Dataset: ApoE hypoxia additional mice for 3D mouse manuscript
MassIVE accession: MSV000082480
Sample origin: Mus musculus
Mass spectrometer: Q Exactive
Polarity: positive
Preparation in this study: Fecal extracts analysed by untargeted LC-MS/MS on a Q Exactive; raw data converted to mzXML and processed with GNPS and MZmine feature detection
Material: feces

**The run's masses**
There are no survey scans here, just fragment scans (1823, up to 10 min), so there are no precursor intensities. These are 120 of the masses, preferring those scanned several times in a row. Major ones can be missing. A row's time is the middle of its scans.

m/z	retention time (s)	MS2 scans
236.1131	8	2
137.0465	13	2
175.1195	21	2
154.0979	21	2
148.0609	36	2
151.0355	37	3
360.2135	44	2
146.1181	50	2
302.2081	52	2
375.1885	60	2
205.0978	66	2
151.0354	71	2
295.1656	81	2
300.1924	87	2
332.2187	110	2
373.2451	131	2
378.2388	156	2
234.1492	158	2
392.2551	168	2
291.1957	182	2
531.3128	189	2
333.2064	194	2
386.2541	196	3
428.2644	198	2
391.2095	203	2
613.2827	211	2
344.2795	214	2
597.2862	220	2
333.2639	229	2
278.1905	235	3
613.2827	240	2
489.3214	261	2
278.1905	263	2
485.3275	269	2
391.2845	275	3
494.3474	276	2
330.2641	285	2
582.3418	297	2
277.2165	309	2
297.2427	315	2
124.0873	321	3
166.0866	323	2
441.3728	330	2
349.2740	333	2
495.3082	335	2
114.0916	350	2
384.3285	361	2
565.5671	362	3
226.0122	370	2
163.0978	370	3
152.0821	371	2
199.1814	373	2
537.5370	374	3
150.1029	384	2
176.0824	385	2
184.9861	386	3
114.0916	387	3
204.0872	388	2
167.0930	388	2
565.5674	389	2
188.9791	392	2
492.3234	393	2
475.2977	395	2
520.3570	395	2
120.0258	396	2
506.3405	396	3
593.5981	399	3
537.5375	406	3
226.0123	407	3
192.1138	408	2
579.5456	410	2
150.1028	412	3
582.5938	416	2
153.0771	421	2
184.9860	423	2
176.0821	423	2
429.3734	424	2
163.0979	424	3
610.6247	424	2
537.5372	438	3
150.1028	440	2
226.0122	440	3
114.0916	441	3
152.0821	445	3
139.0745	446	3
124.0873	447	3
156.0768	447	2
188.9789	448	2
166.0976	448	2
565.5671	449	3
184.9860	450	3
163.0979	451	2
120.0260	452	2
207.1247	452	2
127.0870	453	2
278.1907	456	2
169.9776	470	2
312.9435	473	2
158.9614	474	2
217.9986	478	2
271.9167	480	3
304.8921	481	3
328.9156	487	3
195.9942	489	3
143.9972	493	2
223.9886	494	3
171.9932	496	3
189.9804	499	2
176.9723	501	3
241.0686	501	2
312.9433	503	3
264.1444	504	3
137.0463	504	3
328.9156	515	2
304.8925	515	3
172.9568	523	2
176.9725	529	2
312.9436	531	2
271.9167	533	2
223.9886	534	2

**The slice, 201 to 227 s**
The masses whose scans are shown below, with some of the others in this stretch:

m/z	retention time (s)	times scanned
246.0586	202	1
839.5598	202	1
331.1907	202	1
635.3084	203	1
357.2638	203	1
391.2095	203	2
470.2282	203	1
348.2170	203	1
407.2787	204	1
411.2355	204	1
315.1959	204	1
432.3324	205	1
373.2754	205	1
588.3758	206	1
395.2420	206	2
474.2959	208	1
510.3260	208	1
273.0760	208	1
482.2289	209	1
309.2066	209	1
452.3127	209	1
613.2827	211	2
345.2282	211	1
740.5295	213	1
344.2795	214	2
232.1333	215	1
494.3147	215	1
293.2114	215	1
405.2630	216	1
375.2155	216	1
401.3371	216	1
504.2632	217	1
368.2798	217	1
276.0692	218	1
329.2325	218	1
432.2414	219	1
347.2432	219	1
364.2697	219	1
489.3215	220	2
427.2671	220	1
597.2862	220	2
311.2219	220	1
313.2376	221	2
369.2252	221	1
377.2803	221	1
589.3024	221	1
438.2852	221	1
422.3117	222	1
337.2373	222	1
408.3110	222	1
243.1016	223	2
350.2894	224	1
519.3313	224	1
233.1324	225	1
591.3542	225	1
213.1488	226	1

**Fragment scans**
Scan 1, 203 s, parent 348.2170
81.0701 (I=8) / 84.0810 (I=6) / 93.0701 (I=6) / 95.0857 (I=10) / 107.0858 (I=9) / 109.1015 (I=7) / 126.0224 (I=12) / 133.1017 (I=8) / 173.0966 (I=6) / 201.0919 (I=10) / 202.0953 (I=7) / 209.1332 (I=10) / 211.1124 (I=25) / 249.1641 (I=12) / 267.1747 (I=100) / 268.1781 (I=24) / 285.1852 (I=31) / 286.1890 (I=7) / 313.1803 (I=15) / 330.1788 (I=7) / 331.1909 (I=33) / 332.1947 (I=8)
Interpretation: Ion C20H30NO4+, likely [M+NH4]+ of C20H26O4; structure open.
Chance of each structure for C20H26O4 [M+NH4]+:
  15-Hydroxy-7-oxodehydroabietic acid, CC(C)(O)c1ccc2c(c1)C(=O)CC1C(C)(C(=O)O)CCCC21C, p=0.12
  C=C1C(=O)C23CCC4C(C)(C(=O)O)CCCC4(C)C2=CCC1(O)C3, p=0.05
  C=C1C(=O)C23CCC4C5(C)CCCC4(OC5=O)C2(C)CCC1(O)C3, p=0.04
  other, p=0.79
Peaks:
  81.0701 C6H9+
  93.0701 C7H9+
  95.0857 C7H11+
  107.0858 C8H11+
  109.1015 C8H13+
  133.1017 C10H13+
  173.0966 C12H13O+ (C8H17NO3 lost)
  201.0919 C13H13O2+ (C7H17NO2 lost)
  249.1641 C19H21+
  267.1747 C19H23O+
  285.1852 C19H25O2+ (CH5NO2 lost)
  313.1803 C20H25O3+ (H2O + NH3 lost)
  331.1909 C20H27O4+ (NH3 lost)

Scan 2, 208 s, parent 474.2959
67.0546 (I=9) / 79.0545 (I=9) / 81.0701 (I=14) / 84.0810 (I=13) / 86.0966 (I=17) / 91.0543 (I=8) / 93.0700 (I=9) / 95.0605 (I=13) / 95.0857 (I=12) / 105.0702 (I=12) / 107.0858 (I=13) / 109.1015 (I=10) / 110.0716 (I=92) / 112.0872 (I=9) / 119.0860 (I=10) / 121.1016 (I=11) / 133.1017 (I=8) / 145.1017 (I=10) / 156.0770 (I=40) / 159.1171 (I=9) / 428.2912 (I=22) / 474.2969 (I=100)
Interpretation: Ion formula C26H40N3O5+; adduct and structure open.
Peaks:
  67.0546 C5H7+
  79.0545 C6H7+
  81.0701 C6H9+
  84.0810 C5H10N+
  86.0966 C5H12N+
  91.0543 C7H7+
  93.0700 C7H9+
  95.0605 C5H7N2+
  95.0857 C7H11+
  105.0702 C8H9+
  107.0858 C8H11+
  109.1015 C8H13+
  110.0716 C5H8N3+
  112.0872 C5H10N3+
  119.0860 C9H11+
  121.1016 C9H13+
  133.1017 C10H13+
  145.1017 C11H13+
  156.0770 C6H10N3O2+
  159.1171 C12H15+
  428.2912 C25H38N3O3+ (CH2O2 lost)
  474.2969 C26H40N3O5+ precursor

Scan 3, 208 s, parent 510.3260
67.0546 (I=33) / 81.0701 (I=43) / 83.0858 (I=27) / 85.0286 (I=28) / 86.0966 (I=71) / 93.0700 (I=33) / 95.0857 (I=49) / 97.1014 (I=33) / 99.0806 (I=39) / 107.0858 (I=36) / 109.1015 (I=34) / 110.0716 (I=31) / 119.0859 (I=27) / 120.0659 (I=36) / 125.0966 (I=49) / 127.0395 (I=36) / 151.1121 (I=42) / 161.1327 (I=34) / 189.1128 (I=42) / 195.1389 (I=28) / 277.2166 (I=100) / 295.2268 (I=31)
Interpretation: Ion formula C24H48NO10+; adduct and structure open.
Peaks:
  67.0546 C5H7+
  81.0701 C6H9+
  83.0858 C6H11+
  85.0286 C4H5O2+
  93.0700 C7H9+
  95.0857 C7H11+
  97.1014 C7H13+
  99.0806 C6H11O+
  107.0858 C8H11+
  109.1015 C8H13+
  119.0859 C9H11+
  125.0966 C8H13O+
  127.0395 C6H7O3+
  151.1121 C10H15O+
  161.1327 C12H17+
  189.1128 C9H17O4+
  195.1389 C12H19O2+
  277.2166 C18H29O2+

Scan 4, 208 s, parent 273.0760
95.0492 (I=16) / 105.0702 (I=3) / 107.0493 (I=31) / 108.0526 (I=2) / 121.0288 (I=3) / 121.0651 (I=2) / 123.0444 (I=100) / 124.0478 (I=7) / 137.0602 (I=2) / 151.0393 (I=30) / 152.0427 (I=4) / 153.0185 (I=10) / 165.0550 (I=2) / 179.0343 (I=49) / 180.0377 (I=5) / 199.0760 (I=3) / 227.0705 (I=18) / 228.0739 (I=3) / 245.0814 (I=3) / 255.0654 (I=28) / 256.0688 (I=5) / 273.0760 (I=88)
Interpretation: Tentatively BIDD:ER0071, O=C1c2c(O)cc(O)cc2OCC1c1ccc(O)cc1 (C15H12O5, [M+H]+). Likely class: Isoflavonoids.
Chance of each structure for C15H12O5 [M+H]+:
  BIDD:ER0071, O=C1c2c(O)cc(O)cc2OCC1c1ccc(O)cc1, p=0.52
  6-Hydroxydihydrodaidzein, O=C1c2cc(O)c(O)cc2OCC1c1ccc(O)cc1, p=0.18
  8-Hydroxydihydrodaidzein, O=C1c2ccc(O)c(O)c2OCC1c1ccc(O)cc1, p=0.05
  7,8-dihydroxy-3-(4-hydroxyphenyl)-3,4-dihydrochromen-2-one, O=C1Oc2c(ccc(O)c2O)CC1c1ccc(O)cc1, p=0.04
  other, p=0.21
Peaks:
  95.0492 C6H7O+ (C9H6O4 lost)
  107.0493 C7H7O+ (C8H6O4 lost)
  123.0444 C7H7O2+ (C8H6O3 lost)
  151.0393 C8H7O3+ (C7H6O2 lost)
  153.0185 C7H5O4+ (C8H8O lost)
  179.0343 C9H7O4+ (C6H6O lost)
  227.0705 C14H11O3+ (CH2O2 lost)
  255.0654 C15H11O4+ (H2O lost)
  273.0760 C15H13O5+ precursor

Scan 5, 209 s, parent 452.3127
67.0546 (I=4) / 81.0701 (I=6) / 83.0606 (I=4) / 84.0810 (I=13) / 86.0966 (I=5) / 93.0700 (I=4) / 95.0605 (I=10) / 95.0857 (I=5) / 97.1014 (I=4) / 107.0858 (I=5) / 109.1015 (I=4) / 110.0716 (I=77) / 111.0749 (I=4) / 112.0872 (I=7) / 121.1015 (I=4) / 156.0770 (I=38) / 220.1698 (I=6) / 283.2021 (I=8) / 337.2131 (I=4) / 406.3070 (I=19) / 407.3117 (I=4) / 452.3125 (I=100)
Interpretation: Ion C24H42N3O5+, likely [M+H]+ of C24H41N3O5; structure open. Likely class: Carboxylic acids and derivatives. This scan alone may not settle the call.
Chance of each structure for C24H41N3O5 [M+H]+:
  O=C(O)CCCCCCCCCCCCCCCCC(=O)NC(Cc1cnc[nH]1)C(=O)O (in silico), p=0.11
  O=C(CCCCCCCC1OC1CCCCCCCCO)NC(Cc1cnc[nH]1)C(=O)O (in silico), p=0.04
  other, p=0.85
Peaks:
  67.0546 C5H7+
  81.0701 C6H9+
  83.0606 C4H7N2+
  84.0810 C5H10N+
  86.0966 C5H12N+
  93.0700 C7H9+
  95.0605 C5H7N2+
  95.0857 C7H11+
  97.1014 C7H13+
  107.0858 C8H11+
  109.1015 C8H13+
  110.0716 C5H8N3+
  112.0872 C5H10N3+
  121.1015 C9H13+
  156.0770 C6H10N3O2+
  220.1698 C14H22NO+
  283.2021 C15H27N2O3+ (C9H15NO2 lost)
  337.2131 C18H29N2O4+ (C6H13NO lost)
  406.3070 C23H40N3O3+ (CH2O2 lost)
  452.3125 C24H42N3O5+ precursor

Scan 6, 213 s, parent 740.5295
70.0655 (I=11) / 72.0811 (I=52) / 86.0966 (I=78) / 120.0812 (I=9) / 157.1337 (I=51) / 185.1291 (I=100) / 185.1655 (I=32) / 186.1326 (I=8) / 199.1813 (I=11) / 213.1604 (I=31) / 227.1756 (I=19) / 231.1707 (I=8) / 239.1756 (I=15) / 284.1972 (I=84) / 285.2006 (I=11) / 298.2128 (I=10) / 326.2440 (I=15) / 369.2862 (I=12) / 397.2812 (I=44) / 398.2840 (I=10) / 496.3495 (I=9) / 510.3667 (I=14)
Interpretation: Ion C37H70N7O8+, likely [M+H]+ of C37H69N7O8; structure open. Likely class: Carboxylic acids and derivatives.
Peaks:
  70.0655 C4H8N+
  72.0811 C4H10N+
  86.0966 C5H12N+
  120.0812 C8H10N+
  157.1337 C8H17N2O+
  185.1291 C9H17N2O2+
  185.1655 C10H21N2O+
  199.1813 C11H23N2O+
  213.1604 C11H21N2O2+
  227.1756 C12H23N2O2+
  231.1707 C11H23N2O3+
  239.1756 C13H23N2O2+
  284.1972 C14H26N3O3+
  298.2128 C15H28N3O3+
  326.2440 C17H32N3O3+
  369.2862 C19H37N4O3+
  496.3495 C25H46N5O5+
  510.3667 C26H48N5O5+

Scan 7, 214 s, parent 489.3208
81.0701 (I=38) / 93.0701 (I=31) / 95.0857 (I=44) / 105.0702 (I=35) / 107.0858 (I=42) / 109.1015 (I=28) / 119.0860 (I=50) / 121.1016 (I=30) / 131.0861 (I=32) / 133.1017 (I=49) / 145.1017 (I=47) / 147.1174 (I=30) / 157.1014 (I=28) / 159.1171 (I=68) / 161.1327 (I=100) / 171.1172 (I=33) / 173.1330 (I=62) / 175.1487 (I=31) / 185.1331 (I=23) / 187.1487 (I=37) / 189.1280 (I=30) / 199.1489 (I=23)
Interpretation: Precursor ion composition C29H45O6+; no structure assigned.
Peaks:
  81.0701 C6H9+
  93.0701 C7H9+
  95.0857 C7H11+
  105.0702 C8H9+
  107.0858 C8H11+
  109.1015 C8H13+
  119.0860 C9H11+
  121.1016 C9H13+
  131.0861 C10H11+
  133.1017 C10H13+
  145.1017 C11H13+
  147.1174 C11H15+
  157.1014 C12H13+
  159.1171 C12H15+
  161.1327 C12H17+
  171.1172 C13H15+
  173.1330 C13H17+
  175.1487 C13H19+
  185.1331 C14H17+
  187.1487 C14H19+
  189.1280 C13H17O+
  199.1489 C15H19+

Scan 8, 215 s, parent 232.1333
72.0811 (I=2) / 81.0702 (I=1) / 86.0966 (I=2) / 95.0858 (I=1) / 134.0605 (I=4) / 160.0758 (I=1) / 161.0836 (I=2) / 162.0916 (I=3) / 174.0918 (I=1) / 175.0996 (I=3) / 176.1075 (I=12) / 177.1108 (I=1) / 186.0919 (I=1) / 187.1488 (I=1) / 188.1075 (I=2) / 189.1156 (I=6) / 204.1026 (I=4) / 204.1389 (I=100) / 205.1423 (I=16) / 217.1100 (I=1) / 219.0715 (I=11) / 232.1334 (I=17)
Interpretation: Ion formula C14H18NO2+; adduct and structure open.
Peaks:
  134.0605 C8H8NO+ (C6H10O lost)
  176.1075 C11H14NO+ (C3H4O lost)
  204.1389 C13H18NO+ (CO lost)
  232.1334 C14H18NO2+ precursor

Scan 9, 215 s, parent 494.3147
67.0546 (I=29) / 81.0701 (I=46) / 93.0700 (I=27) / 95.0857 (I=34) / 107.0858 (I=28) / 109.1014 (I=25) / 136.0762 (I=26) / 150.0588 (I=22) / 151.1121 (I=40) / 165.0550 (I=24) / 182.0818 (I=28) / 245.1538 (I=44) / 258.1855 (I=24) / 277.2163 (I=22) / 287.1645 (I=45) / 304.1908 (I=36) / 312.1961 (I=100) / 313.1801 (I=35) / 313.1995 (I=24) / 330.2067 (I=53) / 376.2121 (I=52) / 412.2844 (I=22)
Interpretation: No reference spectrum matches. No confident formula. Low-mass fragments fit 151.1121 C10H15O+, 136.0762 C8H10NO+, 109.1014 C8H13+, 107.0858 C8H11+, 95.0857 C7H11+, 93.0700 C7H9+, 81.0701 C6H9+, 67.0546 C5H7+.

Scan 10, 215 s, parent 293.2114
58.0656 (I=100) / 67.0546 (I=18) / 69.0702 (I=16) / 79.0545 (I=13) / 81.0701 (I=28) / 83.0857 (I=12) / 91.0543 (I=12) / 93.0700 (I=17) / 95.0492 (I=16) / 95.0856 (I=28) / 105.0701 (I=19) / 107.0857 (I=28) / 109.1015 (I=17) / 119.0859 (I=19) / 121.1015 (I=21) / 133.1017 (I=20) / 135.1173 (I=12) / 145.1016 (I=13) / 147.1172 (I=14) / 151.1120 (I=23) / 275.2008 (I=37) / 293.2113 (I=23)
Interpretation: Ion formula C18H29O3+; adduct and structure open.
Peaks:
  67.0546 C5H7+
  69.0702 C5H9+
  79.0545 C6H7+
  81.0701 C6H9+
  83.0857 C6H11+
  91.0543 C7H7+
  93.0700 C7H9+
  95.0492 C6H7O+ (C12H22O2 lost)
  95.0856 C7H11+ (C11H18O3 lost)
  105.0701 C8H9+ (C10H20O3 lost)
  107.0857 C8H11+ (C10H18O3 lost)
  109.1015 C8H13+ (C10H16O3 lost)
  119.0859 C9H11+ (C9H18O3 lost)
  121.1015 C9H13+ (C9H16O3 lost)
  133.1017 C10H13+ (C8H16O3 lost)
  135.1173 C10H15+ (C8H14O3 lost)
  145.1016 C11H13+ (C7H16O3 lost)
  147.1172 C11H15+ (C7H14O3 lost)
  151.1120 C10H15O+ (C8H14O2 lost)
  275.2008 C18H27O2+ (H2O lost)
  293.2113 C18H29O3+ precursor

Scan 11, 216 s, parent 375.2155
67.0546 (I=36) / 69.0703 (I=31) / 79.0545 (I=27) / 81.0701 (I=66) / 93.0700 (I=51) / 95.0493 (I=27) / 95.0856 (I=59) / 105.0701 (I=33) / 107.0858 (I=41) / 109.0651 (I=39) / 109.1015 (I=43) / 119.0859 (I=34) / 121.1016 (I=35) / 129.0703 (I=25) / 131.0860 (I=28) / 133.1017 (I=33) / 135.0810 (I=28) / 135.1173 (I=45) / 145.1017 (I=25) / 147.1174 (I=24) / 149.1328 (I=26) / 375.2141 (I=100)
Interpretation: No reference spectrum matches. No confident formula. Low-mass fragments fit 149.1328 C11H17+, 147.1174 C11H15+, 145.1017 C11H13+, 135.1173 C10H15+, 135.0810 C9H11O+, 133.1017 C10H13+, 131.0860 C10H11+, 129.0703 C10H9+, 121.1016 C9H13+, 119.0859 C9H11+, 109.1015 C8H13+, 109.0651 C7H9O+, 107.0858 C8H11+, 105.0701 C8H9+, 95.0856 C7H11+, 95.0493 C6H7O+, 93.0700 C7H9+, 81.0701 C6H9+, 79.0545 C6H7+, 69.0703 C5H9+, 67.0546 C5H7+.

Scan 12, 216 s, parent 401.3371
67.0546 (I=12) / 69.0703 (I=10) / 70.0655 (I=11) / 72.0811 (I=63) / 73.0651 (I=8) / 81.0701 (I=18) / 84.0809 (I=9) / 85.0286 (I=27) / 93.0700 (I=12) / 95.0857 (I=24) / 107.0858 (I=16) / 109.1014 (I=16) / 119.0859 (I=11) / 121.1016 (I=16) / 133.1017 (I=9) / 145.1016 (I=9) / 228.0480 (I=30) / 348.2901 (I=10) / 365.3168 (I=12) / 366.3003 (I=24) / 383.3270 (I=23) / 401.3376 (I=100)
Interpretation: Ion C22H45N2O4+, likely [M+H]+ of C22H44N2O4; structure open.
Peaks:
  67.0546 C5H7+
  69.0703 C5H9+
  70.0655 C4H8N+
  72.0811 C4H10N+
  73.0651 C4H9O+
  81.0701 C6H9+
  84.0809 C5H10N+
  85.0286 C4H5O2+
  93.0700 C7H9+
  95.0857 C7H11+
  107.0858 C8H11+
  109.1014 C8H13+
  119.0859 C9H11+
  121.1016 C9H13+
  133.1017 C10H13+
  145.1016 C11H13+
  348.2901 C22H38NO2+ (2 H2O + NH3 lost)
  365.3168 C22H41N2O2+ (2 H2O lost)
  366.3003 C22H40NO3+ (H2O + NH3 lost)
  383.3270 C22H43N2O3+ (H2O lost)
  401.3376 C22H45N2O4+ precursor

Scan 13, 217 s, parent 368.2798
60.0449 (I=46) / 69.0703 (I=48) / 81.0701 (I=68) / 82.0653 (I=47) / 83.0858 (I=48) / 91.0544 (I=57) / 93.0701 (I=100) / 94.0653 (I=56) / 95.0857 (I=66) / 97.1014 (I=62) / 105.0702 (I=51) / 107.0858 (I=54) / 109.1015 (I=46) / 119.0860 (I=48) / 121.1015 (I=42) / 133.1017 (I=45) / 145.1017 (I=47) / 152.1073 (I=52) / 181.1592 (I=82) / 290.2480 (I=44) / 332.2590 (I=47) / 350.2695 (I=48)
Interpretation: Ion formula C21H38NO4+; adduct and structure open.
Peaks:
  60.0449 C2H6NO+
  69.0703 C5H9+
  81.0701 C6H9+
  82.0653 C5H8N+
  83.0858 C6H11+
  91.0544 C7H7+
  93.0701 C7H9+
  94.0653 C6H8N+
  95.0857 C7H11+
  97.1014 C7H13+
  105.0702 C8H9+
  107.0858 C8H11+
  109.1015 C8H13+
  119.0860 C9H11+
  121.1015 C9H13+
  133.1017 C10H13+
  145.1017 C11H13+
  152.1073 C9H14NO+
  181.1592 C12H21O+ (C9H17NO3 lost)
  290.2480 C19H32NO+ (C2H6O3 lost)
  332.2590 C21H34NO2+ (2 H2O lost)
  350.2695 C21H36NO3+ (H2O lost)

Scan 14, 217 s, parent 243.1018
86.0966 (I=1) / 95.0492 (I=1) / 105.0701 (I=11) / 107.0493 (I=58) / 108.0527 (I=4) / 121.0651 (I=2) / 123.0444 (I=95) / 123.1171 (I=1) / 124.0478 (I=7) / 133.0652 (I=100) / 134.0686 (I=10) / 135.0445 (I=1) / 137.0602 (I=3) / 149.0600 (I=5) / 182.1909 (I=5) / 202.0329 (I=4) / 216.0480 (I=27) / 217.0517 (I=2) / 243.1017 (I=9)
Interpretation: [M+H]+ of Equol (C15H14O3); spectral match. Oc1ccc(C2COc3cc(O)ccc3C2)cc1.
Peaks:
  95.0492 C6H7O+ (C9H8O2 lost)
  105.0701 C8H9+ (C7H6O3 lost)
  107.0493 C7H7O+ hydroxybenzyl
  121.0651 C8H9O+ (C7H6O2 lost)
  123.0444 C7H7O2+ (C8H8O lost)
  133.0652 C9H9O+ (C6H6O2 lost)
  135.0445 C8H7O2+ (C7H8O lost)
  137.0602 C8H9O2+ (C7H6O lost)
  149.0600 C9H9O2+ (C6H6O lost)
  243.1017 C15H15O3+ precursor

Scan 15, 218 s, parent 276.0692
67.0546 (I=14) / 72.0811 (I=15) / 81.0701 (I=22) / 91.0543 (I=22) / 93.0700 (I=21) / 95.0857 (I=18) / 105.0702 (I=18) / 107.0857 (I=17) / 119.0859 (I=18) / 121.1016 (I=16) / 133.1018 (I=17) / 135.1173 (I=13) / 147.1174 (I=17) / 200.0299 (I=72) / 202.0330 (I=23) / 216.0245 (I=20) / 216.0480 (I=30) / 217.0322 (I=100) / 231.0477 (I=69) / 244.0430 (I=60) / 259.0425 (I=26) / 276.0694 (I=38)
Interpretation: Ion formula C14H14NO3S+; adduct and structure open.
Peaks:
  67.0546 C5H7+
  81.0701 C6H9+ (C8H5NO3S lost)
  91.0543 C7H7+ (C7H7NO3S lost)
  93.0700 C7H9+ (C7H5NO3S lost)
  105.0702 C8H9+ (C6H5NO3S lost)
  107.0857 C8H11+ (C6H3NO3S lost)
  119.0859 C9H11+ (C5H3NO3S lost)
  200.0299 C12H8OS+•
  216.0245 C12H8O2S+•
  216.0480 C12H10NOS+ (C2H4O2 lost)
  217.0322 C12H9O2S+ (C2H5NO lost)
  231.0477 C13H11O2S+ (CH3NO lost)
  244.0430 C13H10NO2S+ (CH4O lost)
  259.0425 C14H11O3S+ (NH3 lost)
  276.0694 C14H14NO3S+ precursor

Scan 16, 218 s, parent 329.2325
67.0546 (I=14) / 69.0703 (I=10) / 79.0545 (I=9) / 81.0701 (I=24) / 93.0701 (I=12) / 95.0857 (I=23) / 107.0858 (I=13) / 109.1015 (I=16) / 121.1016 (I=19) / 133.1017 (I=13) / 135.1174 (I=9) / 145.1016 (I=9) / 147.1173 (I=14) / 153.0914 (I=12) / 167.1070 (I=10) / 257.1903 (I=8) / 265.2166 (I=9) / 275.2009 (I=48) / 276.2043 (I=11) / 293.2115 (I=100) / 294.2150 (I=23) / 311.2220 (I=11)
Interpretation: Ion formula C18H33O5+; adduct and structure open. Likely class: Fatty Acyls.
Peaks:
  67.0546 C5H7+
  69.0703 C5H9+
  79.0545 C6H7+
  81.0701 C6H9+
  93.0701 C7H9+
  95.0857 C7H11+
  107.0858 C8H11+
  109.1015 C8H13+
  121.1016 C9H13+
  133.1017 C10H13+
  135.1174 C10H15+ (C8H18O5 lost)
  145.1016 C11H13+
  147.1173 C11H15+
  153.0914 C9H13O2+ (C9H20O3 lost)
  167.1070 C10H15O2+ (C8H18O3 lost)
  257.1903 C18H25O+
  265.2166 C17H29O2+ (CH2O2 + H2O lost)
  275.2009 C18H27O2+ (3 H2O lost)
  293.2115 C18H29O3+ (2 H2O lost)
  311.2220 C18H31O4+ (H2O lost)

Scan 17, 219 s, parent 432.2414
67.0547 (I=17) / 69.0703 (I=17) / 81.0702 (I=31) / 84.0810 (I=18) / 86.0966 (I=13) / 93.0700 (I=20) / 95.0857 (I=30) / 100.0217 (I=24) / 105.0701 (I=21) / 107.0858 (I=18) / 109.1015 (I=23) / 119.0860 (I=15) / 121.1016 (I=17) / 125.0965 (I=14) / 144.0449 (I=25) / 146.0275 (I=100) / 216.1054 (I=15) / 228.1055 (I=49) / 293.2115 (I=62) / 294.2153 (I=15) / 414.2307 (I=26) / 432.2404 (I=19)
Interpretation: Ion C21H38NO6S+, likely [M+H]+ of C21H37NO6S; structure open.
Peaks:
  67.0547 C5H7+
  69.0703 C5H9+
  81.0702 C6H9+
  84.0810 C5H10N+
  86.0966 C5H12N+
  93.0700 C7H9+
  95.0857 C7H11+
  100.0217 C4H6NS+
  105.0701 C8H9+
  107.0858 C8H11+
  109.1015 C8H13+
  119.0860 C9H11+
  121.1016 C9H13+
  125.0965 C8H13O+
  144.0449 C9H6NO+
  146.0275 C5H8NO2S+
  216.1054 C10H18NO2S+
  228.1055 C11H18NO2S+
  293.2115 C18H29O3+ (C3H9NO3S lost)
  414.2307 C21H36NO5S+ (H2O lost)
  432.2404 C21H38NO6S+ precursor

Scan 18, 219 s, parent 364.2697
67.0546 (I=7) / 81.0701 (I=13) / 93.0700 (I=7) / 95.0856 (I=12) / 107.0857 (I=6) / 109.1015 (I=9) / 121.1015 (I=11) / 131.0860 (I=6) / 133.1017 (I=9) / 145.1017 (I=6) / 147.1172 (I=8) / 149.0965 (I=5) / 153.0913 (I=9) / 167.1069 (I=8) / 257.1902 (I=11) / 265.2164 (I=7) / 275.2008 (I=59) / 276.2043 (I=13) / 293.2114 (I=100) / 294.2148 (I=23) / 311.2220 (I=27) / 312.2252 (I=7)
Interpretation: Ion C18H38NO6+, likely [M+NH4]+ of C18H34O6; structure open.
Chance of each structure for C18H34O6 [M+NH4]+:
  Phloionic acid, O=C(O)CCCCCCCC(O)C(O)CCCCCCCC(=O)O, p=0.46
  other, p=0.54
Peaks:
  67.0546 C5H7+
  81.0701 C6H9+
  93.0700 C7H9+
  95.0856 C7H11+
  107.0857 C8H11+
  109.1015 C8H13+
  121.1015 C9H13+
  131.0860 C10H11+
  133.1017 C10H13+
  145.1017 C11H13+
  147.1172 C11H15+
  149.0965 C10H13O+
  153.0913 C9H13O2+
  167.1069 C10H15O2+
  265.2164 C17H29O2+
  275.2008 C18H27O2+
  293.2114 C18H29O3+
  311.2220 C18H31O4+ (2 H2O + NH3 lost)

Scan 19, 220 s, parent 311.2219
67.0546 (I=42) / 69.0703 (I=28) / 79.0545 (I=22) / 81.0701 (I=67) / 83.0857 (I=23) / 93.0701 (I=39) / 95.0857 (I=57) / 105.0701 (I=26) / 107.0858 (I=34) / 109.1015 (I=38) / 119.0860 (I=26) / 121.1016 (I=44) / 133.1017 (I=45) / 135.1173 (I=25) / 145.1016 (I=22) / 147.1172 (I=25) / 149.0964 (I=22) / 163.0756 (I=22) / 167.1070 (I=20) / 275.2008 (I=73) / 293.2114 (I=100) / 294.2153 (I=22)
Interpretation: Comes out with scan 18, and together they fit one molecule, C18H34O6, as [M+NH4]+ there and [M+H-2H2O]+ here. The ion is then C18H31O4+.
Peaks:
  67.0546 C5H7+
  69.0703 C5H9+
  79.0545 C6H7+
  81.0701 C6H9+
  83.0857 C6H11+
  93.0701 C7H9+
  95.0857 C7H11+
  105.0701 C8H9+
  107.0858 C8H11+
  109.1015 C8H13+
  119.0860 C9H11+ (C9H20O4 lost)
  121.1016 C9H13+ (C9H18O4 lost)
  133.1017 C10H13+ (C8H18O4 lost)
  135.1173 C10H15+ (C8H16O4 lost)
  145.1016 C11H13+
  147.1172 C11H15+ (C7H16O4 lost)
  149.0964 C10H13O+ (C8H18O3 lost)
  163.0756 C10H11O2+
  167.1070 C10H15O2+ (C8H16O2 lost)
  275.2008 C18H27O2+ (2 H2O lost)
  293.2114 C18H29O3+ (H2O lost)

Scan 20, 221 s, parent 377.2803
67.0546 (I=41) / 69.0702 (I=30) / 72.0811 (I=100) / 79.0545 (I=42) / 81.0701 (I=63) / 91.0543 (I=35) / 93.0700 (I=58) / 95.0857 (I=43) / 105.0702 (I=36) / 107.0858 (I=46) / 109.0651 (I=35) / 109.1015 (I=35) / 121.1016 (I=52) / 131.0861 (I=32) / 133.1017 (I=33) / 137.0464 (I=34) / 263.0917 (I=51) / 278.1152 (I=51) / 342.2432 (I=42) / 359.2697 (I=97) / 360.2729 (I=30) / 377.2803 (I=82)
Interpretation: Ion formula probably C22H37N2O3+.
Peaks:
  67.0546 C5H7+
  69.0702 C5H9+
  72.0811 C4H10N+
  79.0545 C6H7+
  81.0701 C6H9+
  91.0543 C7H7+
  93.0700 C7H9+
  95.0857 C7H11+
  105.0702 C8H9+
  107.0858 C8H11+
  109.0651 C7H9O+
  109.1015 C8H13+
  121.1016 C9H13+
  131.0861 C10H11+
  133.1017 C10H13+
  342.2432 C22H32NO2+ (H2O + NH3 lost)
  359.2697 C22H35N2O2+ (H2O lost)
  377.2803 C22H37N2O3+ precursor

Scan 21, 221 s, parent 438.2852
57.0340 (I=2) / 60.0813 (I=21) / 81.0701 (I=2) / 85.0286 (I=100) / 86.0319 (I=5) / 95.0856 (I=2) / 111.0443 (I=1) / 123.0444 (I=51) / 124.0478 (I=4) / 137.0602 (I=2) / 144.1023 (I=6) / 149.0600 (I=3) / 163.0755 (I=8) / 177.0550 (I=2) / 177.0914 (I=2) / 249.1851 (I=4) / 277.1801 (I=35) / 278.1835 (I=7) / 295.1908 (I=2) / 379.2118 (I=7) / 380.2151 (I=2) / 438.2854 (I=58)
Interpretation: Lipid: CAR 17:4;O2 (C24H39NO6, [M+H]+).
Peaks:
  60.0813 C3H10N+
  85.0286 C4H5O2+
  123.0444 C7H7O2+
  144.1023 C7H14NO2+
  163.0755 C10H11O2+
  277.1801 C17H25O3+ (C7H15NO3 lost)
  379.2118 C21H31O6+ (C3H9N lost)
  438.2854 C24H40NO6+ precursor

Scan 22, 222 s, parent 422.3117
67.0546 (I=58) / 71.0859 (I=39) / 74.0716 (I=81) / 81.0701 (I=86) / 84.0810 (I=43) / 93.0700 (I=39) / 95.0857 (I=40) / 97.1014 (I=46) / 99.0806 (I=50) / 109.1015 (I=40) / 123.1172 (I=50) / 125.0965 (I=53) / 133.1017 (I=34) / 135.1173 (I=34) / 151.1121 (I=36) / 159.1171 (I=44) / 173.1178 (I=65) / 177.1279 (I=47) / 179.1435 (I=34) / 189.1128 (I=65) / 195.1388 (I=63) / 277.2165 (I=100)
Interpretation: Ion formula C21H44NO7+; adduct and structure open. Likely class: Fatty Acyls.
Peaks:
  67.0546 C5H7+
  71.0859 C5H11+
  81.0701 C6H9+
  93.0700 C7H9+
  95.0857 C7H11+
  97.1014 C7H13+
  99.0806 C6H11O+
  109.1015 C8H13+
  123.1172 C9H15+
  125.0965 C8H13O+
  133.1017 C10H13+
  135.1173 C10H15+
  151.1121 C10H15O+
  159.1171 C12H15+
  173.1178 C9H17O3+
  177.1279 C12H17O+
  179.1435 C12H19O+
  189.1128 C9H17O4+
  195.1388 C12H19O2+
  277.2165 C18H29O2+

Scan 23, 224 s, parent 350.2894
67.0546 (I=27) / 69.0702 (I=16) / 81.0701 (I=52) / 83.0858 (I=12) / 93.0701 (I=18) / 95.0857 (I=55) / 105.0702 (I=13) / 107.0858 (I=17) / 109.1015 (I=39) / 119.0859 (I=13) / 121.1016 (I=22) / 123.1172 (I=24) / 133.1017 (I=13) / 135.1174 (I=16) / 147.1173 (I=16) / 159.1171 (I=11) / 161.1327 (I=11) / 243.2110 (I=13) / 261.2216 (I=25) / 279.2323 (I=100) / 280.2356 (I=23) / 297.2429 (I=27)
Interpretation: Ion C18H40NO5+, likely [M+NH4]+ of C18H36O5; structure open. Likely class: Fatty Acyls.
Chance of each structure for C18H36O5 [M+NH4]+:
  Isophloionolic acid, O=C(O)CCCCCCCC(O)C(O)CCCCCCCCO, p=0.19
  other, p=0.81
Peaks:
  67.0546 C5H7+
  69.0702 C5H9+
  81.0701 C6H9+
  83.0858 C6H11+
  93.0701 C7H9+
  95.0857 C7H11+
  105.0702 C8H9+
  107.0858 C8H11+
  109.1015 C8H13+
  119.0859 C9H11+
  121.1016 C9H13+
  123.1172 C9H15+
  133.1017 C10H13+
  135.1174 C10H15+
  147.1173 C11H15+
  159.1171 C12H15+
  161.1327 C12H17+
  261.2216 C18H29O+
  279.2323 C18H31O2+
  297.2429 C18H33O3+ (2 H2O + NH3 lost)

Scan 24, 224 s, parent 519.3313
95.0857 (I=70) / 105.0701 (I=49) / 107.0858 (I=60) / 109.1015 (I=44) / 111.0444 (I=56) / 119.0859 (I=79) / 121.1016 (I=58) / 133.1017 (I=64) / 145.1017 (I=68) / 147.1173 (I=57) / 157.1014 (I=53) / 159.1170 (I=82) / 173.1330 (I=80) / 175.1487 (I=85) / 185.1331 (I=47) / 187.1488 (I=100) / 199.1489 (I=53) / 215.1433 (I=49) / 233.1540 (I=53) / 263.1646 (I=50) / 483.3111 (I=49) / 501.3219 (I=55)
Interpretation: Level 4: C30H46O7 | [M+H]+.
Peaks:
  95.0857 C7H11+
  105.0701 C8H9+
  107.0858 C8H11+
  109.1015 C8H13+
  111.0444 C6H7O2+
  119.0859 C9H11+
  121.1016 C9H13+
  133.1017 C10H13+
  145.1017 C11H13+
  147.1173 C11H15+
  157.1014 C12H13+
  159.1170 C12H15+
  173.1330 C13H17+
  175.1487 C13H19+
  185.1331 C14H17+
  187.1488 C14H19+
  199.1489 C15H19+
  215.1433 C15H19O+
  233.1540 C15H21O2+
  263.1646 C16H23O3+
  483.3111 C30H43O5+ (2 H2O lost)
  501.3219 C30H45O6+ (H2O lost)

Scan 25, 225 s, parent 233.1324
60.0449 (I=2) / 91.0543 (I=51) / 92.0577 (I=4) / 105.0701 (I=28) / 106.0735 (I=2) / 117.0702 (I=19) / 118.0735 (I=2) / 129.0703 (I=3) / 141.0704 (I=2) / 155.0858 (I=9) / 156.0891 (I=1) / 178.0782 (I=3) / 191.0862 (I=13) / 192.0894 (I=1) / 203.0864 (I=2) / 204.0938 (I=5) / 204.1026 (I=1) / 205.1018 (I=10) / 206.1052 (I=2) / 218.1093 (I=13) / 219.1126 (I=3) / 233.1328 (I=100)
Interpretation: Ion formula C18H17+; adduct and structure open.
Peaks:
  91.0543 C7H7+ (C11H10 lost)
  105.0701 C8H9+ (C10H8 lost)
  117.0702 C9H9+ (C9H8 lost)
  129.0703 C10H9+ (C8H8 lost)
  155.0858 C12H11+ (C6H6 lost)
  191.0862 C15H11+ (C3H6 lost)
  203.0864 C16H11+ (C2H6 lost)
  205.1018 C16H13+ (C2H4 lost)
  218.1093 C17H14+•
  233.1328 C18H17+ precursor

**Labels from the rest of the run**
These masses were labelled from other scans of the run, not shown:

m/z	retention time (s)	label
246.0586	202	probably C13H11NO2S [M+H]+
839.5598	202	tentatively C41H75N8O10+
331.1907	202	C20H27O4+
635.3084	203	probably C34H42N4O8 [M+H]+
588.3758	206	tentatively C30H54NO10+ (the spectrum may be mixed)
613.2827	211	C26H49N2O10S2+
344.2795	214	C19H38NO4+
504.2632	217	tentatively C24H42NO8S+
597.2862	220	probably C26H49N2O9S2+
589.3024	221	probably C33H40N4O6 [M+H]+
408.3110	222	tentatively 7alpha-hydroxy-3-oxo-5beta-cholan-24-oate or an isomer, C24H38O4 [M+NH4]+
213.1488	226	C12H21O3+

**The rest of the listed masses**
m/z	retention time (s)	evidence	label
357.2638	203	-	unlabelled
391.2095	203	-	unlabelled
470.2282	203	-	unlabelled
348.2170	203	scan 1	probably C20H26O4 [M+NH4]+
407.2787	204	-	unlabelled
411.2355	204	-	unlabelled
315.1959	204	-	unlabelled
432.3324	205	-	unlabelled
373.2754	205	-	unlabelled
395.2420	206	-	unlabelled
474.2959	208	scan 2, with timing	C26H40N3O5+, though it may just be [M+Na]+ of the molecule that gives 452.3127 (C24H41N3O5)
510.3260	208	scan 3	C24H48NO10+
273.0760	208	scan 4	tentatively BIDD:ER0071, C15H12O5 [M+H]+
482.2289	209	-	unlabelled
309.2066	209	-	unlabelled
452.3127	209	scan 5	probably C24H41N3O5 [M+H]+
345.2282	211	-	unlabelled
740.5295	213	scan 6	probably C37H69N7O8 [M+H]+
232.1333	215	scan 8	C14H18NO2+
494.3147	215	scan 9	unlabelled
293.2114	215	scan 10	C18H29O3+
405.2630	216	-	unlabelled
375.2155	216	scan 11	unlabelled
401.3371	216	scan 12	probably C22H44N2O4 [M+H]+
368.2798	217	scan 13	C21H38NO4+
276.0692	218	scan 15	C14H14NO3S+
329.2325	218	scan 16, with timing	probably [M+H-H2O]+ of the molecule that gives 364.2697 (C18H34O6)
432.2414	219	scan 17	probably C21H37NO6S [M+H]+
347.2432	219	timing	probably [M+H]+ of the molecule that gives 364.2697 (C18H34O6)
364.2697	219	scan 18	probably C18H34O6 [M+NH4]+
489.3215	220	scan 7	C29H45O6+
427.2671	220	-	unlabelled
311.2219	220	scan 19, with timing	probably [M+H-2H2O]+ of the molecule that gives 364.2697 (C18H34O6)
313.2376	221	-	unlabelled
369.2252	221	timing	probably [M+Na]+ of the molecule that gives 364.2697 (C18H34O6)
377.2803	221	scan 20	tentatively C22H37N2O3+
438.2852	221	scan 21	CAR 17:4;O2, C24H39NO6 [M+H]+
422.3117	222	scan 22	C21H44NO7+
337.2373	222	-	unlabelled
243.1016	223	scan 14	putatively Equol, C15H14O3 [M+H]+
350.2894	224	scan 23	probably C18H36O5 [M+NH4]+
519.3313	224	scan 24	probably C30H46O7 [M+H]+
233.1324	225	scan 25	C18H17+
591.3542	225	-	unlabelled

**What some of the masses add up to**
- At 219 s, 5 masses probably come from one molecule, C18H34O6: 364.2697 [M+NH4]+, 347.2432 [M+H]+, 369.2252 [M+Na]+, 329.2325 [M+H-H2O]+ and 311.2219 [M+H-2H2O]+.